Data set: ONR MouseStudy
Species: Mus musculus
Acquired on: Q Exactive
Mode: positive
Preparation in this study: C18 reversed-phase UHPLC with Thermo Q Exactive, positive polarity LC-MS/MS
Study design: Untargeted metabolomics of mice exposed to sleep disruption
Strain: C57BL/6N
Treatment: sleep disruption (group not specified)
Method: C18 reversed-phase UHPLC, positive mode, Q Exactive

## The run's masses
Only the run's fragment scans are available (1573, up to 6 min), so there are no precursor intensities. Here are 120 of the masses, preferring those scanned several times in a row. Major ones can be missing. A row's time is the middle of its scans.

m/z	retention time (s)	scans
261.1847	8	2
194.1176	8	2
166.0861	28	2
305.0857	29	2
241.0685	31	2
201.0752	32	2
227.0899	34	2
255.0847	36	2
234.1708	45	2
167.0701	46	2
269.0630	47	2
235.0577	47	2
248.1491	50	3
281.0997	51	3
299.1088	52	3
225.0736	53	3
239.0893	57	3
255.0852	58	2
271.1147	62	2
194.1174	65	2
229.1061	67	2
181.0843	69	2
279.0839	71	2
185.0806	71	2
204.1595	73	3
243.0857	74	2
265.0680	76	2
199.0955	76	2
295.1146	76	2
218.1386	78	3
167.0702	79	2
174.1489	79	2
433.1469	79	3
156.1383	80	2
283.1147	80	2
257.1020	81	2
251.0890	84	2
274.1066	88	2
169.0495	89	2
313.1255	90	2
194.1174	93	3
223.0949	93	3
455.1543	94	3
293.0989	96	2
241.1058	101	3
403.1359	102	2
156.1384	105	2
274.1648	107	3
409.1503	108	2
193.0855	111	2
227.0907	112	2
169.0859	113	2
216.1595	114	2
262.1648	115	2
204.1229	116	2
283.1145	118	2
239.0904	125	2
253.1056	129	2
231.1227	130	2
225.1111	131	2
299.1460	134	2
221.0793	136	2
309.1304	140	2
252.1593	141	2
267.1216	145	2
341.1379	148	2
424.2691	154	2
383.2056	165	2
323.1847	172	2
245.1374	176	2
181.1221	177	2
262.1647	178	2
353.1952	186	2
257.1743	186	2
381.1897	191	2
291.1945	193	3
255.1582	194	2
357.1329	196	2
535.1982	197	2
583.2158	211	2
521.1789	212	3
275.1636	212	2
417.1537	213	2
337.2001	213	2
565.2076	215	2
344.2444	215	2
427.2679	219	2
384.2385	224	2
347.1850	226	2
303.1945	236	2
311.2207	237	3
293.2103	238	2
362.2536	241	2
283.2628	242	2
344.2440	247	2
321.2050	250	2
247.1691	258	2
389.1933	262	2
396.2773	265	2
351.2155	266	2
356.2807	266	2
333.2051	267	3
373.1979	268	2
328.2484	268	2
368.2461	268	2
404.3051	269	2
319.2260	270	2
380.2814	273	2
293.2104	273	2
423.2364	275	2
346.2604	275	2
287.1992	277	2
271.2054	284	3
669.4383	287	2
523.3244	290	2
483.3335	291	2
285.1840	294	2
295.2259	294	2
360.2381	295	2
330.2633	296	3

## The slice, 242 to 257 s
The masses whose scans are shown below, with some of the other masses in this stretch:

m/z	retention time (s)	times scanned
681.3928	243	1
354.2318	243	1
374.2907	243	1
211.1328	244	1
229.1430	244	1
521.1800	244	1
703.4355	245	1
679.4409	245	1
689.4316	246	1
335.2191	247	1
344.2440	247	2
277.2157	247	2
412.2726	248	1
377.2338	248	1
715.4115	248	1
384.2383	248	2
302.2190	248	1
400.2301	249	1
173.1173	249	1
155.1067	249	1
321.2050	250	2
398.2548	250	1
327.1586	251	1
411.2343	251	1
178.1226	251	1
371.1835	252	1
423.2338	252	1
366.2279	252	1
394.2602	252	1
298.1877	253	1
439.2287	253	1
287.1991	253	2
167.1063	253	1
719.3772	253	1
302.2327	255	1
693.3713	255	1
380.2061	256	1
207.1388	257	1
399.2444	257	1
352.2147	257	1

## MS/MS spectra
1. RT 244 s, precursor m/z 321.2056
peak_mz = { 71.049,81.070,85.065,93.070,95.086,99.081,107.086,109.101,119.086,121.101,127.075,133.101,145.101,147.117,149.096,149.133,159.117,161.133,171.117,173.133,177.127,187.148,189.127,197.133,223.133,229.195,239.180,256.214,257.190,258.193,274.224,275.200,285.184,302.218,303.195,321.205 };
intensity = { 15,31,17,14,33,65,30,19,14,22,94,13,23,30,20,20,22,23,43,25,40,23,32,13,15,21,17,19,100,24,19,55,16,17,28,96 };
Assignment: Composition C19H29O4+; not identified further. Estimated probability 0.99.
Annotated peaks: 321.205 C19H29O4+ (precursor) | 303.195 C19H27O3+ loss of H2O | 285.184 C19H25O2+ loss of 2 H2O | 275.200 C18H27O2+ loss of CH2O2 | 257.190 C18H25O+ loss of CH2O2 + H2O | 239.180 C18H23+ | 229.195 C17H25+ loss of C2H4O4 | 223.133 C13H19O3+ loss of C6H10O | 189.127 C13H17O+ | 187.148 C14H19+ | 177.127 C12H17O+ | 173.133 C13H17+ | 171.117 C13H15+ | 161.133 C12H17+ | 159.117 C12H15+ | 149.133 C11H17+ | 149.096 C10H13O+ | 147.117 C11H15+ | 145.101 C11H13+ | 127.075 C7H11O2+ | 119.086 C9H11+ | 109.101 C8H13+ | 107.086 C8H11+ | 99.081 C6H11O+ | 95.086 C7H11+ | 93.070 C7H9+ | 85.065 C5H9O+ | 81.070 C6H9+ | 71.049 C4H7O+

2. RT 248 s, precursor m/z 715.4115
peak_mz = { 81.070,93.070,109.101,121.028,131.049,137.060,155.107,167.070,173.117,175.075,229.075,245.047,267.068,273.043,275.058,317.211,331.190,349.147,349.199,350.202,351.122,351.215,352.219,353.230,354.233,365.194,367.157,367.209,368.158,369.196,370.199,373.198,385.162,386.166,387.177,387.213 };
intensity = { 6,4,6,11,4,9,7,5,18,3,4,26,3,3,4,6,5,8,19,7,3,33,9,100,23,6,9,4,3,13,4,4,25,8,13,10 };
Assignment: Fragments with one fitting formula: 109.101 C8H13+, 81.070 C6H9+.

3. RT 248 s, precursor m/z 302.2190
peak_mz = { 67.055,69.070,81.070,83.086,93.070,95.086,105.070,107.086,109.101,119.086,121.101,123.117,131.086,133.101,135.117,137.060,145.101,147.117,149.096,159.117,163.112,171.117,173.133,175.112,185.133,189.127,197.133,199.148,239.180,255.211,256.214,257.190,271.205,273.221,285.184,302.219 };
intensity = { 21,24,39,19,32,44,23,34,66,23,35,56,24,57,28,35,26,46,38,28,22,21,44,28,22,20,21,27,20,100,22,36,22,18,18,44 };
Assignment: Fragments with one fitting formula: 147.117 C11H15+, 135.117 C10H15+, 123.117 C9H15+, 119.086 C9H11+, 109.101 C8H13+, 107.086 C8H11+, 105.070 C8H9+, 95.086 C7H11+, 93.070 C7H9+, 83.086 C6H11+, 81.070 C6H9+, 69.070 C5H9+, 67.055 C5H7+.

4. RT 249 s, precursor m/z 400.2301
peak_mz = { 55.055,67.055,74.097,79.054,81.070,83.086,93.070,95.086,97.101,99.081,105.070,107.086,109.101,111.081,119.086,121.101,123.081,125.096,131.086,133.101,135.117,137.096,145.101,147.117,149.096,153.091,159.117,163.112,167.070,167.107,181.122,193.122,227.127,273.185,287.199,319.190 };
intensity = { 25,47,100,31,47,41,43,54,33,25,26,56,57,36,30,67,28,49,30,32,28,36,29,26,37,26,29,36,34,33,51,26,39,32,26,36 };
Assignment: Fragments with one fitting formula: 159.117 C12H15+, 147.117 C11H15+, 145.101 C11H13+, 135.117 C10H15+, 131.086 C10H11+, 119.086 C9H11+, 109.101 C8H13+, 107.086 C8H11+, 105.070 C8H9+, 97.101 C7H13+, 95.086 C7H11+, 93.070 C7H9+, 83.086 C6H11+, 81.070 C6H9+, 79.054 C6H7+, 74.097 C4H12N+, 67.055 C5H7+, 55.055 C4H7+. Candidate ion formulas, none certain: C20H34NO7+, score 0.22.

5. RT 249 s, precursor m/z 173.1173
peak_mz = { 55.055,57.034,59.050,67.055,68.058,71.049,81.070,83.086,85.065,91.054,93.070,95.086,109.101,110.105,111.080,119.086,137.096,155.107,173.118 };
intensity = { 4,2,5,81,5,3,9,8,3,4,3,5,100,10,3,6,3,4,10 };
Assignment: Composition C9H17O3+; not identified further. Estimated probability 1.00.
Annotated peaks: 173.118 C9H17O3+ (precursor) | 155.107 C9H15O2+ loss of H2O | 119.086 C9H11+ loss of 3 H2O | 109.101 C8H13+ loss of CH2O2 + H2O | 95.086 C7H11+ loss of C2H6O3 | 83.086 C6H11+ loss of C3H6O3 | 81.070 C6H9+ loss of C3H8O3 | 67.055 C5H7+ | 59.050 C3H7O+ | 55.055 C4H7+

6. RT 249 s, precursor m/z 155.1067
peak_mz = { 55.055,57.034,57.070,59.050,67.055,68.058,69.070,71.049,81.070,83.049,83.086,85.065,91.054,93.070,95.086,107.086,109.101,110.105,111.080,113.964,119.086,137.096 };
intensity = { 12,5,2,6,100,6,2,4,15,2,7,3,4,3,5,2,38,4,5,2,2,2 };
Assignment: Composition C9H15O2+; not identified further. Estimated probability 1.00.
Annotated peaks: 111.080 C7H11O+ loss of C2H4O | 109.101 C8H13+ loss of CH2O2 | 95.086 C7H11+ loss of C2H4O2 | 91.054 C7H7+ | 83.086 C6H11+ loss of C3H4O2 | 81.070 C6H9+ loss of C3H6O2 | 67.055 C5H7+ loss of C4H8O2 | 59.050 C3H7O+ loss of C6H8O | 57.034 C3H5O+ loss of C6H10O | 55.055 C4H7+

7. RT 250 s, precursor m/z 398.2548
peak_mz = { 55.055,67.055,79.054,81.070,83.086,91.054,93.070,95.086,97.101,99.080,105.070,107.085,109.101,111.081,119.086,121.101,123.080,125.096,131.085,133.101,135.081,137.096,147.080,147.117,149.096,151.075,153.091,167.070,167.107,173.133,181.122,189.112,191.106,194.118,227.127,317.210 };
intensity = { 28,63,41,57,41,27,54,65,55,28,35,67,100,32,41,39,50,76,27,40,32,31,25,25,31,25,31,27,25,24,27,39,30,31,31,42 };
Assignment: Ion formula probably C21H36NO6+. Estimated probability 0.58.
Annotated peaks: 317.210 C20H29O3+ | 227.127 C12H19O4+ | 194.118 C11H16NO2+ | 191.106 C12H15O2+ | 189.112 C9H17O4+ | 181.122 C11H17O2+ | 173.133 C13H17+ | 167.107 C10H15O2+ | 167.070 C9H11O3+ | 153.091 C9H13O2+ | 151.075 C9H11O2+ | 149.096 C10H13O+ | 147.117 C11H15+ | 147.080 C10H11O+ | 137.096 C9H13O+ | 135.081 C9H11O+ | 131.085 C10H11+ | 125.096 C8H13O+ | 123.080 C8H11O+ | 119.086 C9H11+ | 111.081 C7H11O+ | 109.101 C8H13+ | 107.085 C8H11+ | 105.070 C8H9+ | 99.080 C6H11O+ | 97.101 C7H13+ | 95.086 C7H11+ | 93.070 C7H9+ | 91.054 C7H7+ | 83.086 C6H11+ | 81.070 C6H9+ | 79.054 C6H7+ | 67.055 C5H7+ | 55.055 C4H7+

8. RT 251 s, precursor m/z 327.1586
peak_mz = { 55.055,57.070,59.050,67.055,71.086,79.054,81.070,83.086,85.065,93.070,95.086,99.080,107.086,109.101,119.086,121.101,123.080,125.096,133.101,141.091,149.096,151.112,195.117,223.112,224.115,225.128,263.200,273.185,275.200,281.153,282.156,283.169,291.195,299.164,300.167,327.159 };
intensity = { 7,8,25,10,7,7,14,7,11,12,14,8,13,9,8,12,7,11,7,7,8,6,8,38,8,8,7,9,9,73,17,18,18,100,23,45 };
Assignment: Composition C20H23O4+; not identified further. Estimated probability 1.00.
Possible structures (probability): CC12CCCC3(C)C1=C(OC2=O)C(=O)c1cc(C(C)(C)O)ccc13 as [M+H]+: 0.32 | Cc1c2c3c(cc(=O)c1C)CCC14C(=O)OC(CC1C)C(C2)C34O as [M+H]+: 0.06 | CC1(C(=O)O)CCCC2(C)C1=C(O)C(=O)c1cc(C(C)(C)O)ccc12 as [M+H-H2O]+: 0.05 | Cc1cc(=O)c(C)c2c3c1CC1C4CC(C)C(CC2)(C(=O)O4)C31O as [M+H]+: 0.05 | none of these: 0.52
Annotated peaks: 327.159 C20H23O4+ (precursor) | 299.164 C19H23O3+ loss of CO | 283.169 C19H23O2+ loss of CO2 | 281.153 C19H21O2+ loss of CH2O2 | 225.128 C16H17O+ | 223.112 C16H15O+ | 195.117 C15H15+ | 151.112 C10H15O+ | 149.096 C10H13O+ | 141.091 C8H13O2+ | 125.096 C8H13O+ | 123.080 C8H11O+ | 119.086 C9H11+ | 109.101 C8H13+ | 107.086 C8H11+ | 99.080 C6H11O+ | 95.086 C7H11+ | 93.070 C7H9+ | 85.065 C5H9O+ | 83.086 C6H11+ | 81.070 C6H9+ | 79.054 C6H7+ | 71.086 C5H11+ | 67.055 C5H7+ | 59.050 C3H7O+ | 57.070 C4H9+ | 55.055 C4H7+

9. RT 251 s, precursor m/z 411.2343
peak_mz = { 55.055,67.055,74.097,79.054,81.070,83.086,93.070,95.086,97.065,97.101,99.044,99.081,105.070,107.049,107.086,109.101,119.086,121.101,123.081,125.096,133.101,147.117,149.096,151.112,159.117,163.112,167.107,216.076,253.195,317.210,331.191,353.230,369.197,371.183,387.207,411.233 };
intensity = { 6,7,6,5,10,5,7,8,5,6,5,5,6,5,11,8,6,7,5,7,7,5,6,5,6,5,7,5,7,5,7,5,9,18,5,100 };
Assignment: Likely formula C20H36O7 ([M+Na]+, ion C20H36NaO7+). A better scan would help confirm this. Estimated probability 0.87.
Annotated peaks: 411.233 C20H36NaO7+ (precursor) | 253.195 C19H25+ | 167.107 C10H15O2+ | 163.112 C11H15O+ | 159.117 C12H15+ | 151.112 C10H15O+ | 149.096 C10H13O+ | 147.117 C11H15+ | 125.096 C8H13O+ | 123.081 C8H11O+ | 119.086 C9H11+ | 109.101 C8H13+ | 107.086 C8H11+ | 107.049 C7H7O+ | 105.070 C8H9+ | 99.081 C6H11O+ | 99.044 C5H7O2+ | 97.101 C7H13+ | 97.065 C6H9O+ | 95.086 C7H11+ | 93.070 C7H9+ | 83.086 C6H11+ | 81.070 C6H9+ | 79.054 C6H7+ | 67.055 C5H7+ | 55.055 C4H7+

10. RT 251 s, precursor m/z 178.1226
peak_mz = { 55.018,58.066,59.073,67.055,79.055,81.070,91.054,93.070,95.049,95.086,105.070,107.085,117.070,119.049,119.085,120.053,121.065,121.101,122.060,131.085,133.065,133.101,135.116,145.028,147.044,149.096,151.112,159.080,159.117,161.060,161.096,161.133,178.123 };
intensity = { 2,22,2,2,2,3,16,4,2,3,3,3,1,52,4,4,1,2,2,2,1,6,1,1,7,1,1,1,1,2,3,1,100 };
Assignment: Composition C11H16NO+; not identified further. Estimated probability 1.00.
Possible structures for C11H16NO [M]+ (probability): (2-formylphenyl)methyl-trimethylazanium, C[N+](C)(C)Cc1ccccc1C=O: 0.16 | trimethyl(phenacyl)azanium, C[N+](C)(C)CC(=O)c1ccccc1: 0.09 | (3-formylphenyl)methyl-trimethylazanium, C[N+](C)(C)Cc1cccc(C=O)c1: 0.06 | none of these: 0.69
Annotated peaks: 178.123 C11H16NO+ (precursor) | 161.096 C11H13O+ loss of NH3 | 119.085 C9H11+ loss of C2H5NO | 119.049 C8H7O+ loss of C3H9N | 107.085 C8H11+ loss of C3H5NO | 105.070 C8H9+ loss of C3H7NO | 95.086 C7H11+ loss of C4H5NO | 93.070 C7H9+ loss of C4H7NO | 91.054 C7H7+ loss of C4H9NO | 81.070 C6H9+ loss of C5H7NO | 67.055 C5H7+ | 58.066 C3H8N+

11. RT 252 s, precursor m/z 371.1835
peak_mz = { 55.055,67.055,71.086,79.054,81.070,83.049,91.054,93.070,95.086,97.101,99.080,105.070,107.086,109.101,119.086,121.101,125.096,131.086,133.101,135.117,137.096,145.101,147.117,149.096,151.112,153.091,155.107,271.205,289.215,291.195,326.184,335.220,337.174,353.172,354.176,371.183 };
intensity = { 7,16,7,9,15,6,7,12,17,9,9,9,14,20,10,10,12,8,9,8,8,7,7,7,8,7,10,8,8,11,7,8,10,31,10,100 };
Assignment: Likely formula C20H28O5 ([M+Na]+, ion C20H28NaO5+). A better scan would help confirm this. Estimated probability 0.89.
Annotated peaks: 371.183 C20H28NaO5+ (precursor) | 353.172 C20H26NaO4+ loss of H2O | 155.107 C9H15O2+ | 153.091 C9H13O2+ | 151.112 C10H15O+ | 149.096 C10H13O+ | 147.117 C11H15+ | 145.101 C11H13+ | 137.096 C9H13O+ | 135.117 C10H15+ | 131.086 C10H11+ | 125.096 C8H13O+ | 119.086 C9H11+ | 109.101 C8H13+ | 107.086 C8H11+ | 105.070 C8H9+ | 99.080 C6H11O+ | 97.101 C7H13+ | 95.086 C7H11+ | 93.070 C7H9+ | 91.054 C7H7+ | 83.049 C5H7O+ | 81.070 C6H9+ | 79.054 C6H7+ | 71.086 C5H11+ | 67.055 C5H7+ | 55.055 C4H7+

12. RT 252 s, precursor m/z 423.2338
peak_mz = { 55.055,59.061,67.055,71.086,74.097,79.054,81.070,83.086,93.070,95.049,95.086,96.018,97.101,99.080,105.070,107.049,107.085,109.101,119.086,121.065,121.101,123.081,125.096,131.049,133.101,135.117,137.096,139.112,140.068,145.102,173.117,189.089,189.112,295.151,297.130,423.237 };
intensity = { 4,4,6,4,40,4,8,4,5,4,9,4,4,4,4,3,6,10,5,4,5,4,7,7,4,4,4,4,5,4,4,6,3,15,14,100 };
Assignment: Fragments with one fitting formula: 145.102 C11H13+, 135.117 C10H15+, 119.086 C9H11+, 109.101 C8H13+, 107.085 C8H11+, 105.070 C8H9+, 97.101 C7H13+, 96.018 C3H2N3O+, 95.086 C7H11+, 93.070 C7H9+, 83.086 C6H11+, 81.070 C6H9+, 79.054 C6H7+, 74.097 C4H12N+, 71.086 C5H11+, 67.055 C5H7+, 59.061 C2H7N2+, 55.055 C4H7+.

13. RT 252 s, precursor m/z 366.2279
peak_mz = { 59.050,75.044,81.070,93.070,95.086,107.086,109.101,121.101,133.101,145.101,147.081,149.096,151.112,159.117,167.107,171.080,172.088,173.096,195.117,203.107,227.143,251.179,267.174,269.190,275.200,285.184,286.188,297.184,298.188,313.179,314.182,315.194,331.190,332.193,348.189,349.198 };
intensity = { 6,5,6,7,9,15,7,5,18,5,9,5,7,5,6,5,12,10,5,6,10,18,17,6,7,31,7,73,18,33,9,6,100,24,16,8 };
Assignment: Comes out with scan 11, and the two masses fit one molecule, C20H28O5, as [M+Na]+ there and [M+NH4]+ here. The ion is then C20H32NO5+.
Annotated peaks: 331.190 C20H27O4+ loss of H2O + NH3 | 313.179 C20H25O3+ loss of 2 H2O + NH3 | 285.184 C19H25O2+ | 275.200 C18H27O2+ loss of C2H5NO3 | 269.190 C19H25O+ | 267.174 C19H23O+ | 251.179 C19H23+ | 203.107 C13H15O2+ | 195.117 C15H15+ | 173.096 C12H13O+ | 171.080 C12H11O+ | 167.107 C10H15O2+ | 159.117 C12H15+ | 151.112 C10H15O+ | 149.096 C10H13O+ | 147.081 C10H11O+ | 145.101 C11H13+ | 109.101 C8H13+ | 107.086 C8H11+ | 95.086 C7H11+ | 93.070 C7H9+ | 81.070 C6H9+ | 75.044 C3H7O2+ | 59.050 C3H7O+

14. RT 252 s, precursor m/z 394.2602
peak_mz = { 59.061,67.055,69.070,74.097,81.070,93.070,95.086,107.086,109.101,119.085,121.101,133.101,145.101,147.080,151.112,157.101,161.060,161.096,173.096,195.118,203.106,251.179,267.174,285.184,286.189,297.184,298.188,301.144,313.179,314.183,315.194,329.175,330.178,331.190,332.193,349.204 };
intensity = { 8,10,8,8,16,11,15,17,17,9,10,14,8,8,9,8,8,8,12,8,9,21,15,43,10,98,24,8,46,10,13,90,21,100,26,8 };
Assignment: Ion formula probably C22H36NO5+. A better scan would help confirm this. Estimated probability 0.71.
Annotated peaks: 349.204 C20H29O5+ loss of C2H7N | 331.190 C20H27O4+ | 315.194 C20H27O3+ | 313.179 C20H25O3+ | 297.184 C20H25O2+ | 285.184 C19H25O2+ | 267.174 C19H23O+ | 251.179 C19H23+ | 203.106 C13H15O2+ | 195.118 C15H15+ | 173.096 C12H13O+ | 161.096 C11H13O+ | 161.060 C10H9O2+ | 157.101 C12H13+ | 151.112 C10H15O+ | 147.080 C10H11O+ | 145.101 C11H13+ | 119.085 C9H11+ | 109.101 C8H13+ | 107.086 C8H11+ | 95.086 C7H11+ | 93.070 C7H9+ | 81.070 C6H9+ | 74.097 C4H12N+ | 69.070 C5H9+ | 67.055 C5H7+

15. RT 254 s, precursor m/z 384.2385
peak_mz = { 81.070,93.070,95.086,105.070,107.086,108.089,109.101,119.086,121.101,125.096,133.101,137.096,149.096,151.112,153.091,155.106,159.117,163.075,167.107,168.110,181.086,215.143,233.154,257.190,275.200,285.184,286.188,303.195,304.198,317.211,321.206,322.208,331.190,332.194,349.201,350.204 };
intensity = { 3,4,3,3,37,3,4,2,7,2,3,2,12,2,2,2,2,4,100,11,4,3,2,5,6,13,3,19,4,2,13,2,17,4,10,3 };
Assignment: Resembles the [M+NH4]+ spectrum of 9-hydroxy-7-(2-hydroxypropan-2-yl)-1,4a-dimethyl-2,3,4,9,10,10a-hexahydrophenanthrene-1-carboxylic acid (CC(C)(O)c1ccc2c(c1)C(O)CC1C(C)(C(=O)O)CCCC21C, m/z 350.2326); the precursor differs by +H2O2. (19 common, 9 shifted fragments) Ion C20H34NO6+, neutral C20H30O6. Reads as two hydroxyls across a double bond. Treat the relationship as a lead only.
Annotated peaks: 349.201 C20H29O5+ loss of H2O + NH3 | 331.190 C20H27O4+ loss of 2 H2O + NH3 | 321.206 C19H29O4+ loss of CH5NO2 | 303.195 C19H27O3+ | 285.184 C19H25O2+ | 275.200 C18H27O2+ | 233.154 C15H21O2+ | 167.107 C10H15O2+ | 163.075 C10H11O2+ | 159.117 C12H15+ | 155.106 C9H15O2+ | 149.096 C10H13O+ | 125.096 C8H13O+ | 109.101 C8H13+ | 107.086 C8H11+ | 105.070 C8H9+ | 95.086 C7H11+ | 93.070 C7H9+

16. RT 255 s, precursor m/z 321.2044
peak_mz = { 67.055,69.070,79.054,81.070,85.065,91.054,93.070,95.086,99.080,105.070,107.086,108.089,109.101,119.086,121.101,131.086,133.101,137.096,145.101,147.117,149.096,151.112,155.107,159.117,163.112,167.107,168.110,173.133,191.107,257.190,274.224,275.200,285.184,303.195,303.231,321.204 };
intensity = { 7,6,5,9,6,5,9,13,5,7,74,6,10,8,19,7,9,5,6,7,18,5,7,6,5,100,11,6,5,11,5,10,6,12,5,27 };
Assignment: Composition C19H29O4+; not identified further. Estimated probability 0.99.
Possible structures for C19H28O4 [M+H]+ (probability): CC1(C(=O)O)CCCC2(C)C3CCC4(O)CC3(CCC12)CC4=O: 0.15 | none of these: 0.85
Annotated peaks: 321.204 C19H29O4+ (precursor) | 303.195 C19H27O3+ loss of H2O | 285.184 C19H25O2+ loss of 2 H2O | 275.200 C18H27O2+ loss of CH2O2 | 257.190 C18H25O+ loss of CH2O2 + H2O | 191.107 C12H15O2+ | 173.133 C13H17+ | 167.107 C10H15O2+ | 163.112 C11H15O+ | 159.117 C12H15+ | 155.107 C9H15O2+ | 151.112 C10H15O+ | 149.096 C10H13O+ | 147.117 C11H15+ | 145.101 C11H13+ | 137.096 C9H13O+ | 131.086 C10H11+ | 119.086 C9H11+ | 109.101 C8H13+ | 107.086 C8H11+ | 105.070 C8H9+ | 99.080 C6H11O+ | 95.086 C7H11+ | 93.070 C7H9+ | 91.054 C7H7+ | 85.065 C5H9O+ | 81.070 C6H9+ | 79.054 C6H7+ | 69.070 C5H9+ | 67.055 C5H7+

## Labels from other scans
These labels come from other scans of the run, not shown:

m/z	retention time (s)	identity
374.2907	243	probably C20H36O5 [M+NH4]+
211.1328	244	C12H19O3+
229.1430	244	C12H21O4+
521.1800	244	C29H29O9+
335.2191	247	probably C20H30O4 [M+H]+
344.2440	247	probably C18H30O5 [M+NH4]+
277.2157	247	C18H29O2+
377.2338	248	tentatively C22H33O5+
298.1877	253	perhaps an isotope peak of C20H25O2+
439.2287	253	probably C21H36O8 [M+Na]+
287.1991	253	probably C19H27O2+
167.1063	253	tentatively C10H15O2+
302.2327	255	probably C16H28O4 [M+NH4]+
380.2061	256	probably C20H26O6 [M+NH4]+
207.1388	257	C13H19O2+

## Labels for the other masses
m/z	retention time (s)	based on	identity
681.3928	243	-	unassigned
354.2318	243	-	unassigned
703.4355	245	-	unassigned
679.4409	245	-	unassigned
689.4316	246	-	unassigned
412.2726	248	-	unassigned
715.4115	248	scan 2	unassigned
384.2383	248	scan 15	probably C20H30O6 [M+NH4]+
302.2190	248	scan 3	unassigned
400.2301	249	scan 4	unassigned
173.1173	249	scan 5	C9H17O3+
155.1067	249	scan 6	C9H15O2+
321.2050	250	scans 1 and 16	C19H29O4+
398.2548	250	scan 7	tentatively C21H36NO6+
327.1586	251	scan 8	C20H23O4+
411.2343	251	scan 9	probably C20H36O7 [M+Na]+
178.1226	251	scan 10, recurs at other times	C11H16NO+ (perhaps background, or a peak's tail)
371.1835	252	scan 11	probably C20H28O5 [M+Na]+
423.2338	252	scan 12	unassigned
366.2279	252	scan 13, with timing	probably [M+NH4]+ of the molecule that gives 371.1835 (C20H28O5)
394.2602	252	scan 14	tentatively C22H36NO5+
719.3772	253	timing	probably [2M+Na]+ of the molecule that gives 371.1835 (C20H28O5)
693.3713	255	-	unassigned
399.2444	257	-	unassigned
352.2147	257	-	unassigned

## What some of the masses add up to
- At 252 s, 3 masses probably come from one molecule, C20H28O5: 371.1835 [M+Na]+, 366.2279 [M+NH4]+ and 719.3772 [2M+Na]+.